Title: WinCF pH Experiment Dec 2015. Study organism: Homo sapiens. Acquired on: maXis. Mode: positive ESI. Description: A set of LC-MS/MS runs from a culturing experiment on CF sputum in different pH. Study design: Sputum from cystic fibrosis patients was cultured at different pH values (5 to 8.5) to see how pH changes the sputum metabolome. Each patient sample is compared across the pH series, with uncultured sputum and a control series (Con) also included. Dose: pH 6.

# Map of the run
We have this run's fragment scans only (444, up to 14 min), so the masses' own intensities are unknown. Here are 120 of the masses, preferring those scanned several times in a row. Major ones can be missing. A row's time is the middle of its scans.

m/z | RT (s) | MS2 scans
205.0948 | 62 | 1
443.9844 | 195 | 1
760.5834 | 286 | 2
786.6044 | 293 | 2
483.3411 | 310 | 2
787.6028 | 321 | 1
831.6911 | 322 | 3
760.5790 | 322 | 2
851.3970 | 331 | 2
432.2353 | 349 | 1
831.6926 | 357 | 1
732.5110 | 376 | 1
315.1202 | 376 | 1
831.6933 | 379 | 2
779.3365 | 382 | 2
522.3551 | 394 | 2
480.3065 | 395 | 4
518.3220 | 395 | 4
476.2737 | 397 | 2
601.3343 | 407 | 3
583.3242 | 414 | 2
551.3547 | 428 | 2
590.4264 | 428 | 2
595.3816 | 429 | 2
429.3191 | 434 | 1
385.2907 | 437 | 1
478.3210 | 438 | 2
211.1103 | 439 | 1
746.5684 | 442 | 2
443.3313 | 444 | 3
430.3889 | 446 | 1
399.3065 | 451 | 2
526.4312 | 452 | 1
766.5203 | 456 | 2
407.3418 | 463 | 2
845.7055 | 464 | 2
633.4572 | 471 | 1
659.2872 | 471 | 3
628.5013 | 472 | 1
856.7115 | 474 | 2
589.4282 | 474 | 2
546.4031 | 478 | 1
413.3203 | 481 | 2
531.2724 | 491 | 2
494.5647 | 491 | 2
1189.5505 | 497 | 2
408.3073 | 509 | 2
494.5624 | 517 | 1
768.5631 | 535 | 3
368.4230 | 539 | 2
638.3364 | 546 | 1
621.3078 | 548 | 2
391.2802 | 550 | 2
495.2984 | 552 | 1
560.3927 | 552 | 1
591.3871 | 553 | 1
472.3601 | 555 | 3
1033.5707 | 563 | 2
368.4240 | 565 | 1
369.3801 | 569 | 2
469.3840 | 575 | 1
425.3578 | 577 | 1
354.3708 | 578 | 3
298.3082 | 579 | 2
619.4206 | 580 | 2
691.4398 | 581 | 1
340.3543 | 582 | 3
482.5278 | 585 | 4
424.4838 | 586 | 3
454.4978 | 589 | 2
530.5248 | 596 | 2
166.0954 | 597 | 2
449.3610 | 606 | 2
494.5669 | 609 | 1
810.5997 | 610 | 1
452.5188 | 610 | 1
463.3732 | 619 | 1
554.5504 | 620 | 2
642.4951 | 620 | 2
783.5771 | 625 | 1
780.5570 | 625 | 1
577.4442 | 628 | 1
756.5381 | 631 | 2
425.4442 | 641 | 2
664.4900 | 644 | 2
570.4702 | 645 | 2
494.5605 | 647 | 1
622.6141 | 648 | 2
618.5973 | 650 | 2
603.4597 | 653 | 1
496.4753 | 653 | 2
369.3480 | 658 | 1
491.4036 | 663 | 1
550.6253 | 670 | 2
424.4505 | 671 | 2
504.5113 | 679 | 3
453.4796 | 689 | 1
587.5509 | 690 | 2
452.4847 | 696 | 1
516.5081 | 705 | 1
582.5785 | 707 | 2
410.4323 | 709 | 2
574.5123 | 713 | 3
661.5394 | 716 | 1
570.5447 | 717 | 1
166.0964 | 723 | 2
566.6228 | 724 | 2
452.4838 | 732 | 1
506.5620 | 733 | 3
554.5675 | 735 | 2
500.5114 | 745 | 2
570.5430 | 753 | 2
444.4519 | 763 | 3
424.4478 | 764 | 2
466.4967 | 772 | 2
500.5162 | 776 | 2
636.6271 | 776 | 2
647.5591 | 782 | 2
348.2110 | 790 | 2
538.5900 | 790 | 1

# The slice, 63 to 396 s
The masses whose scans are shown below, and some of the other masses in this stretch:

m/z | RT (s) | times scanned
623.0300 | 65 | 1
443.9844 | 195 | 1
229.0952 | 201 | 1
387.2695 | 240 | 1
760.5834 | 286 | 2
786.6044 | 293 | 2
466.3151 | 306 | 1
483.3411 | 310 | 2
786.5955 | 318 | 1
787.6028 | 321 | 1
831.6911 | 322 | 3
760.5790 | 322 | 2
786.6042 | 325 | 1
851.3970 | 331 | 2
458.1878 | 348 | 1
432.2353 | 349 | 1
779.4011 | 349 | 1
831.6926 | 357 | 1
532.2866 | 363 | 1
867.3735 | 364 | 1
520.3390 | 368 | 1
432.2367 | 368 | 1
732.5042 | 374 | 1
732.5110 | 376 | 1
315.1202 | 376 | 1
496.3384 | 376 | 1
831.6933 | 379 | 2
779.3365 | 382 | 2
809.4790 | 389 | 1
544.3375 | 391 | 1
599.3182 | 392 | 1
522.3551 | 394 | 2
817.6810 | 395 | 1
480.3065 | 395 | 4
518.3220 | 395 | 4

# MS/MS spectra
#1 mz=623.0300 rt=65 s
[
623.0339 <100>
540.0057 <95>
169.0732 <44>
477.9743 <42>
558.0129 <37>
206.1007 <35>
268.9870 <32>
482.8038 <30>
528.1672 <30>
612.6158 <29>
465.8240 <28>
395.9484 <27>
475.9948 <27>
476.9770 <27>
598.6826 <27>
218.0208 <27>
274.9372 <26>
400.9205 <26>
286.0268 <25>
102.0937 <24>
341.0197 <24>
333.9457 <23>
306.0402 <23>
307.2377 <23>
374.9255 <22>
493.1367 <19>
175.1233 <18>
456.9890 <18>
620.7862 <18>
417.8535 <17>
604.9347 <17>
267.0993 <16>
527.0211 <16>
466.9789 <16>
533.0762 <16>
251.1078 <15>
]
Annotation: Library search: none. No formula scored well. Losses from the precursor: C6H10O4 to 476.9770.

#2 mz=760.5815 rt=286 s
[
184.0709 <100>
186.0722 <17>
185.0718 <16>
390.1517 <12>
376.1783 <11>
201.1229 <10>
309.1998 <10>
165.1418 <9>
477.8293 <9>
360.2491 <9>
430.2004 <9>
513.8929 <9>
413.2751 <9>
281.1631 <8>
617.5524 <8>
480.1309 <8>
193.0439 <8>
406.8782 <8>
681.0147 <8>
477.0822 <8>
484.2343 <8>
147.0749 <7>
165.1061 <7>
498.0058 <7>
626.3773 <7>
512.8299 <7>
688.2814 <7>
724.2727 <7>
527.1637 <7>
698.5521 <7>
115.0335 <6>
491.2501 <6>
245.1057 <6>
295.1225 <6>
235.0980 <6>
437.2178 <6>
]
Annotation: Fragments are those of a phosphatidylcholine. Mass fits PC 34:1, C42H82NO8P, as [M+H]+.
Annotated peaks: 617.5524 C40H73O4+

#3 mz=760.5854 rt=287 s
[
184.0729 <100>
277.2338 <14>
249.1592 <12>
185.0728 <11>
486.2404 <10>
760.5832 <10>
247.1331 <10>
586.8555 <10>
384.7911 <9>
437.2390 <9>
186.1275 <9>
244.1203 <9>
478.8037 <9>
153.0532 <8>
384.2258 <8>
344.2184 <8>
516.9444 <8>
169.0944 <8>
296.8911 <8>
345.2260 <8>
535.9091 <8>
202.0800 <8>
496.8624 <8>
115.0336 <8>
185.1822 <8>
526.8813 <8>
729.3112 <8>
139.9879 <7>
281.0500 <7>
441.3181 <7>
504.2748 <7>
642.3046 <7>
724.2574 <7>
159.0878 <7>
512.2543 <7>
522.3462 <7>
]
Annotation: A weak lead: PC 34:1, C42H82NO8P, [M+H]+. This scan alone may not settle the call.
Annotated peaks: 760.5832 C42H83NO8P+ (precursor); 249.1592 C12H26O3P+; 247.1331 C15H19O3+; 186.1275 C13H16N+; 184.0729 C5H15NO4P+; 153.0532 C8H9O3+

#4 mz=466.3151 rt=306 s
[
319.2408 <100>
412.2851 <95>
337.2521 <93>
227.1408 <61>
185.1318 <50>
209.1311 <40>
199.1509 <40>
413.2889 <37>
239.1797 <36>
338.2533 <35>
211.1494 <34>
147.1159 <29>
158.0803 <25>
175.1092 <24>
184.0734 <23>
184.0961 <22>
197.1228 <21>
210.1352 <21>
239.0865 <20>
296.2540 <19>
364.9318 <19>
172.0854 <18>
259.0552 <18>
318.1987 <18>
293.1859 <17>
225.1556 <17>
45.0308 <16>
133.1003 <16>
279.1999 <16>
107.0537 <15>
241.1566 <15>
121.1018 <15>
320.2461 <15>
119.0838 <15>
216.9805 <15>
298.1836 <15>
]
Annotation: glycocholic acid, CC(CCC(=O)NCC(=O)O)C1CCC2C3C(O)CC4CC(O)CCC4(C)C3CC(O)C12C or a close isomer (C26H43NO6, [M+H]+). Likely class: Steroids and steroid derivatives.
Chance of each structure for C26H43NO6 [M+H]+: 0.44 glycocholic acid, CC(CCC(=O)NCC(=O)O)C1CCC2C3C(O)CC4CC(O)CCC4(C)C3CC(O)C12C; 0.10 CC(CCC(=O)NCC(=O)O)C1CCC2C3(O)CCC4CC(O)CCC4(C)C3CC(O)C12C; 0.03 glycohyocholic acid, CC(CCC(=O)NCC(=O)O)C1CCC2C3C(O)C(O)C4CC(O)CCC4(C)C3CCC12C; 0.43 not listed
Annotated peaks: 412.2851 C26H38NO3+ (loss of 3 H2O); 337.2521 C24H33O+; 319.2408 C24H31+; 318.1987 C23H26O+•; 241.1566 C17H21O+; 239.1797 C18H23+; 227.1408 C16H19O+; 209.1311 C16H17+; 185.1318 C14H17+; 184.0961 C9H14NO3+; 158.0803 C7H12NO3+; 147.1159 C11H15+; 133.1003 C10H13+; 121.1018 C9H13+

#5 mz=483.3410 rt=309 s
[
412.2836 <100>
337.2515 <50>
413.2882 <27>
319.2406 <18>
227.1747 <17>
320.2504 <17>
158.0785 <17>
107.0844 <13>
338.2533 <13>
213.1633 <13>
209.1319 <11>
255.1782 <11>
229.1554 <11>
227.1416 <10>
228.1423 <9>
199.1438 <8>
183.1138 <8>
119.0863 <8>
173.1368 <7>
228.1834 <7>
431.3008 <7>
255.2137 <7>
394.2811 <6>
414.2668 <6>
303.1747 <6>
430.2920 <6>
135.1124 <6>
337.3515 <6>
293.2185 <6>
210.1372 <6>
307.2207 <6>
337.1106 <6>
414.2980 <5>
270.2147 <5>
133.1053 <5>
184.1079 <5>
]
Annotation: glycocholic acid, CC(CCC(=O)NCC(=O)O)C1CCC2C3C(O)CC4CC(O)CCC4(C)C3CC(O)C12C or a close isomer (C26H43NO6, [M+NH4]+). Likely class: Steroids and steroid derivatives.
Chance of each structure for C26H43NO6 [M+NH4]+: 0.44 glycocholic acid, CC(CCC(=O)NCC(=O)O)C1CCC2C3C(O)CC4CC(O)CCC4(C)C3CC(O)C12C; 0.14 CC(CCC(=O)NCC(=O)O)C1CCC2C3(O)CCC4CC(O)CCC4(C)C3CC(O)C12C; 0.07 CC(CCC(=O)NCC(=O)O)C1CCC2C3CC(O)C4CC(O)CCC4(C)C3CC(O)C12C; 0.04 glycohyocholic acid, CC(CCC(=O)NCC(=O)O)C1CCC2C3C(O)C(O)C4CC(O)CCC4(C)C3CCC12C; 0.31 not listed
Annotated peaks: 430.2920 C26H40NO4+ (loss of 2 H2O + NH3); 412.2836 C26H38NO3+; 337.2515 C24H33O+; 320.2504 C24H32+•; 319.2406 C24H31+; 307.2207 C14H31N2O5+; 229.1554 C11H21N2O3+; 227.1747 C12H23N2O2+; 227.1416 C16H19O+; 213.1633 C16H21+; 209.1319 C16H17+; 199.1438 C10H19N2O2+; 135.1124 C5H15N2O2+; 107.0844 C8H11+

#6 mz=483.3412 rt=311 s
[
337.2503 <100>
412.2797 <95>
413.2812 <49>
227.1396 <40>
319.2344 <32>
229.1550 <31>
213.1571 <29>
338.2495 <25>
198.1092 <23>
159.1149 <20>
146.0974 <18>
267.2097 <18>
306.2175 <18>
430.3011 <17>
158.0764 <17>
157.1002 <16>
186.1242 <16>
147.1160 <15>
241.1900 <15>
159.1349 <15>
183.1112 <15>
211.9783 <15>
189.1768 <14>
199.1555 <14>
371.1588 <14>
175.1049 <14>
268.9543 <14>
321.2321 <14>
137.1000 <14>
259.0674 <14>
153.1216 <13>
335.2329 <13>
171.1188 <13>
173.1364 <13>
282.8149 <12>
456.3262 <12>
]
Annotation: C26H47N2O6+; most likely C26H43NO6 as [M+NH4]+. No structure assigned. Likely class: Steroids and steroid derivatives.
Chance of each structure for C26H43NO6 [M+NH4]+: 0.10 CC(CCC(=O)NCC(=O)O)C1CCC2C3CC(O)C4CC(O)CCC4(C)C3CC(O)C12C; 0.06 CC(CCC(=O)NCOC=O)C1CCC2C3C(O)CC4CC(O)CCC4(C)C3CC(O)C12C; 0.05 CC(CCC(=O)NCC(=O)O)C1CCC2C3CC(O)C4C(O)CCCC4(C)C3CC(O)C12C; 0.03 glycohyocholic acid, CC(CCC(=O)NCC(=O)O)C1CCC2C3C(O)C(O)C4CC(O)CCC4(C)C3CCC12C; 0.76 not listed
Annotated peaks: 413.2812 C25H37N2O3+; 412.2797 C23H40O6+•; 337.2503 C24H33O+; 335.2329 C19H31N2O3+; 306.2175 C19H30O3+•; 241.1900 C13H25N2O2+; 229.1550 C11H21N2O3+; 227.1396 C11H19N2O3+; 183.1112 C9H15N2O2+; 157.1002 C12H13+; 147.1160 C11H15+

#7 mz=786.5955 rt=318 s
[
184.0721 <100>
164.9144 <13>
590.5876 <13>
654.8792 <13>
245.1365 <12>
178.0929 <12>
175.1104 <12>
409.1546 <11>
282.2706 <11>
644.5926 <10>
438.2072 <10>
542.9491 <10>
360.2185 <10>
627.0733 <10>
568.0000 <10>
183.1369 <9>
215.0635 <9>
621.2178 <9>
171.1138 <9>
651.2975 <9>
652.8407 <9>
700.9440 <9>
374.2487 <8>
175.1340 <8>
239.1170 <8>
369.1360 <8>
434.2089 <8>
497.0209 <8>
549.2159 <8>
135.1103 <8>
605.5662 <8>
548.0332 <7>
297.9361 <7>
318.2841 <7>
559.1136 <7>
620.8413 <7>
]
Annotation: Lipid: PC 36:2 (C44H84NO8P, [M+H]+).
Annotated peaks: 605.5662 C43H73O+; 590.5876 C39H76NO2+; 374.2487 C26H32NO+; 245.1365 C12H21O5+; 184.0721 C5H15NO4P+; 183.1369 C11H19O2+; 175.1104 C12H15O+

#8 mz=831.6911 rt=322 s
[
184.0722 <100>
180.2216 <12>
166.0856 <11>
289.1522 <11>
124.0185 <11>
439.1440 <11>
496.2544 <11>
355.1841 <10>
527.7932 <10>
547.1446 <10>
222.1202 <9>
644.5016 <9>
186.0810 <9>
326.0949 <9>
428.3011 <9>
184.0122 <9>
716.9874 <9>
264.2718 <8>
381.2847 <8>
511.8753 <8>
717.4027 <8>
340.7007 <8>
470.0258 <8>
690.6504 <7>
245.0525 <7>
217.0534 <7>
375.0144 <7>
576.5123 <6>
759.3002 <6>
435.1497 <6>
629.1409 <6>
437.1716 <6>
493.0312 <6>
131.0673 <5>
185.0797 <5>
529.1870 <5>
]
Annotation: A weak lead: SM 42:0;O4, C47H97N2O8P, [M+H-H2O]+.
Annotated peaks: 690.6504 C41H89NO4P+; 644.5016 C36H71NO6P+; 576.5123 C33H71NO4P+; 245.0525 C5H14N2O7P+; 185.0797 C9H13O4+; 184.0722 C5H15NO4P+; 166.0856 C9H12NO2+

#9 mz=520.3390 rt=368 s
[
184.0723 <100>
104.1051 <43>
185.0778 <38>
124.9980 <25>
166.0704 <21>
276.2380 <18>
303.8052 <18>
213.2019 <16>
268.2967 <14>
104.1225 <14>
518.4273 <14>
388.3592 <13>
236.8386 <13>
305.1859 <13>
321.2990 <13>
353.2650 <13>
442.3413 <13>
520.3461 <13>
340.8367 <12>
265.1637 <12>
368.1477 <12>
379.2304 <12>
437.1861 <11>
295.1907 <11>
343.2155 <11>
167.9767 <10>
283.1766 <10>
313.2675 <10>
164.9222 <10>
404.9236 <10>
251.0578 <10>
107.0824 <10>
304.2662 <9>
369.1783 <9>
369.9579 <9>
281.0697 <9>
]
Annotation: Level 3: LPC 18:2 | C26H50NO7P | [M+H]+. The chain is known only by its carbons and double bonds.
Annotated peaks: 442.3413 C25H49NO3P+ (loss of CH2O4); 353.2650 C21H37O4+; 305.1859 C15H30O4P+; 295.1907 C17H27O4+; 283.1766 C15H25NO4+•; 184.0723 C5H15NO4P+

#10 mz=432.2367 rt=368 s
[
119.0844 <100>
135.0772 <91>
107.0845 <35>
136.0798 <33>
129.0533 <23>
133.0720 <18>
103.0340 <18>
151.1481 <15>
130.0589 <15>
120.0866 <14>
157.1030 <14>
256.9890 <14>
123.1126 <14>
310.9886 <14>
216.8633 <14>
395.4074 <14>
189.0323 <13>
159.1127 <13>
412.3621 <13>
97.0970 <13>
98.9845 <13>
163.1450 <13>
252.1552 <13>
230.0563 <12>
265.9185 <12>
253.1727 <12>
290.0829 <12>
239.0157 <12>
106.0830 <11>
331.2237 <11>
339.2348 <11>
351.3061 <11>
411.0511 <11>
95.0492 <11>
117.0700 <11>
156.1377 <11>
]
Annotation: The ion is C24H34NO6+. This scan alone may not settle the call. Some main peaks are unassigned, so the spectrum may be mixed.

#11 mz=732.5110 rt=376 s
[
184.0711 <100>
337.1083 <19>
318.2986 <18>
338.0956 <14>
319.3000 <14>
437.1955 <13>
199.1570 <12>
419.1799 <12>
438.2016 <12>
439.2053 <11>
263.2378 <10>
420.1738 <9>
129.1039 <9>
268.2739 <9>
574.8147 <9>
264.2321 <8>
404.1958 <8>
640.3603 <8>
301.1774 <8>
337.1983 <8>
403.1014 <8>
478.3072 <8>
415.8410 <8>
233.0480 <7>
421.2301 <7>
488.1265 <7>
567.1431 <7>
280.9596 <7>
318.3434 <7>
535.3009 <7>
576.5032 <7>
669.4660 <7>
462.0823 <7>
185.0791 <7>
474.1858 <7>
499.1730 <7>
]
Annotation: A weak lead: PS 33:0, C39H76NO10P, [M+H-H2O]+.
Annotated peaks: 535.3009 C26H48O9P+; 439.2053 C19H36O9P+; 420.1738 C18H31NO8P+; 419.1799 C19H32O8P+; 337.1983 C19H29O5+; 319.3000 C22H39O+; 318.2986 C18H40NO3+; 264.2321 C17H30NO+; 263.2378 C18H31O+; 185.0791 C9H13O4+

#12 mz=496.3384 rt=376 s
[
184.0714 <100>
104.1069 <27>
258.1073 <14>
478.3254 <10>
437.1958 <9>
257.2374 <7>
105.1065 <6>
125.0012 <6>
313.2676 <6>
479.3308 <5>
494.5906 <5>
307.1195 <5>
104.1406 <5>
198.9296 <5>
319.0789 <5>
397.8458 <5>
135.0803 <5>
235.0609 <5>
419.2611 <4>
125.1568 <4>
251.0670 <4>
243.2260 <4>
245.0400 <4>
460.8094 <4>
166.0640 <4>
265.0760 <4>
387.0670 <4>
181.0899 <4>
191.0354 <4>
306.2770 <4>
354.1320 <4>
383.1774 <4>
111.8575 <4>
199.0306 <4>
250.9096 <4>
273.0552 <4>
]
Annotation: LPC 16:0, C24H50NO7P, [M+H]+; lysophosphatidylcholine by its class-specific fragments.
Annotated peaks: 478.3254 C24H49NO6P+ (loss of H2O); 258.1073 C8H21NO6P+; 251.0670 C9H16O6P+; 184.0714 C5H15NO4P+; 135.0803 C9H11O+; 104.1069 C5H14NO+

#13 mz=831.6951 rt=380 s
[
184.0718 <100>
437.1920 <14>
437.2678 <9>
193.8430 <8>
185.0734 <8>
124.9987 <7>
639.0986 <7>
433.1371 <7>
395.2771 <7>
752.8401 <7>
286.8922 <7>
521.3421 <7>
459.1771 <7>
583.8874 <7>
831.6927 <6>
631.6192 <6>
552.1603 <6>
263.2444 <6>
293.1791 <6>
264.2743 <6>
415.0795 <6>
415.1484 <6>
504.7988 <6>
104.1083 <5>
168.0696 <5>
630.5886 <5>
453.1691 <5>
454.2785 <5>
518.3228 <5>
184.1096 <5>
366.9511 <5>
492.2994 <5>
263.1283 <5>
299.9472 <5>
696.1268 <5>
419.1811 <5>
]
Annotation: Ion formula probably C47H96N2O7P+.
Annotated peaks: 831.6927 C47H96N2O7P+ (precursor); 631.6192 C46H79+; 184.1096 C6H19NO3P+; 184.0718 C5H15NO4P+

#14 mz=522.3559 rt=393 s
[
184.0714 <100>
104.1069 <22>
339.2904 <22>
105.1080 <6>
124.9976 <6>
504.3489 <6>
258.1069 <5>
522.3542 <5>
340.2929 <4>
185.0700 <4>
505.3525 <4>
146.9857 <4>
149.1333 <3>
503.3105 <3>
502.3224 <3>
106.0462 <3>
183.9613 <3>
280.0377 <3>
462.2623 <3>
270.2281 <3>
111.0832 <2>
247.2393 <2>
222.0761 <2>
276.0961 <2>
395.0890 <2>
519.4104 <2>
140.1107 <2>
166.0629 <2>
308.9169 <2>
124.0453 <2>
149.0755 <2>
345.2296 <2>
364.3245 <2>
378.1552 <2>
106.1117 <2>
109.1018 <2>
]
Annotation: Ion formula probably C26H53NO7P+. Likely class: Glycerophospholipids. This scan alone may not settle the call.
Annotated peaks: 522.3542 C26H53NO7P+ (precursor); 184.0714 C5H15NO4P+; 104.1069 C5H14NO+

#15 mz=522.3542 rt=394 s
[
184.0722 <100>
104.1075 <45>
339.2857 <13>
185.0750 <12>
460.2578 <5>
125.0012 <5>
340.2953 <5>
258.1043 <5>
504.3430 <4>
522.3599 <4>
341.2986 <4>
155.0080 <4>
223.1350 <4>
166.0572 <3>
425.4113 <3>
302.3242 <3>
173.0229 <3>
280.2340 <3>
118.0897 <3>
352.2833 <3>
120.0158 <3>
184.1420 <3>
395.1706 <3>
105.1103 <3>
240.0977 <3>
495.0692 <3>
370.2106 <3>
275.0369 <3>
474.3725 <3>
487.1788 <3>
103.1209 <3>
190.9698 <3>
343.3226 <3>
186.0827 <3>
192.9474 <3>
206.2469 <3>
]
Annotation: LPC 18:1, C26H52NO7P, [M+H]+; lysophosphatidylcholine by its class-specific fragments.
Annotated peaks: 504.3430 C26H51NO6P+ (loss of H2O); 339.2857 C21H39O3+; 184.0722 C5H15NO4P+; 104.1075 C5H14NO+

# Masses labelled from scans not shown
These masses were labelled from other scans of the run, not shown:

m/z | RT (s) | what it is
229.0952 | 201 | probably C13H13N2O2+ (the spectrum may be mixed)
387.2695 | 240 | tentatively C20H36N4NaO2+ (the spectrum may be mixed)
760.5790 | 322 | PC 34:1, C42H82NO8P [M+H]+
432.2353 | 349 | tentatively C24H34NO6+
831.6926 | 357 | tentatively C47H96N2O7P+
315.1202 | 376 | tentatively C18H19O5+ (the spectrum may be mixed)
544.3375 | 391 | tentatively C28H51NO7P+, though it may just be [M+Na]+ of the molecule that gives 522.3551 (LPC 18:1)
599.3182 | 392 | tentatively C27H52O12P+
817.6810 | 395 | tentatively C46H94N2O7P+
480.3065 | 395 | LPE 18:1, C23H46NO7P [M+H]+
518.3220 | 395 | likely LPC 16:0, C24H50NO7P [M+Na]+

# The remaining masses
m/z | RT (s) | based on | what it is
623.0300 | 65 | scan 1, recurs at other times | no label (perhaps background, or a peak's tail)
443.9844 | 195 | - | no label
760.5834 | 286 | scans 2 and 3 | PC 34:1, C42H82NO8P [M+H]+
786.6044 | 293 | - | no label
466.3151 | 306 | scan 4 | glycocholic acid or an isomer, C26H43NO6 [M+H]+
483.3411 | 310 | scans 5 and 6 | glycocholic acid or an isomer, C26H43NO6 [M+NH4]+
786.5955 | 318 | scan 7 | PC 36:2, C44H84NO8P [M+H]+
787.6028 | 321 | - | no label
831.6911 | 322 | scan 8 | tentatively SM 42:0;O4, C47H97N2O8P [M+H-H2O]+
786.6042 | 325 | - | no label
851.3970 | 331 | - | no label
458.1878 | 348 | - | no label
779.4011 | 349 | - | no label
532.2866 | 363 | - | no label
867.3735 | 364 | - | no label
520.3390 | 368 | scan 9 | LPC 18:2, C26H50NO7P [M+H]+
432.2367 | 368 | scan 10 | probably C24H34NO6+ (the spectrum may be mixed)
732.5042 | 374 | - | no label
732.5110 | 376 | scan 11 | tentatively PS 33:0, C39H76NO10P [M+H-H2O]+
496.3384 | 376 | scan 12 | LPC 16:0, C24H50NO7P [M+H]+
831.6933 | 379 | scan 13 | tentatively C47H96N2O7P+
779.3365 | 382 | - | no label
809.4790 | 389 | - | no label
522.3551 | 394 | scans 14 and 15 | LPC 18:1, C26H52NO7P [M+H]+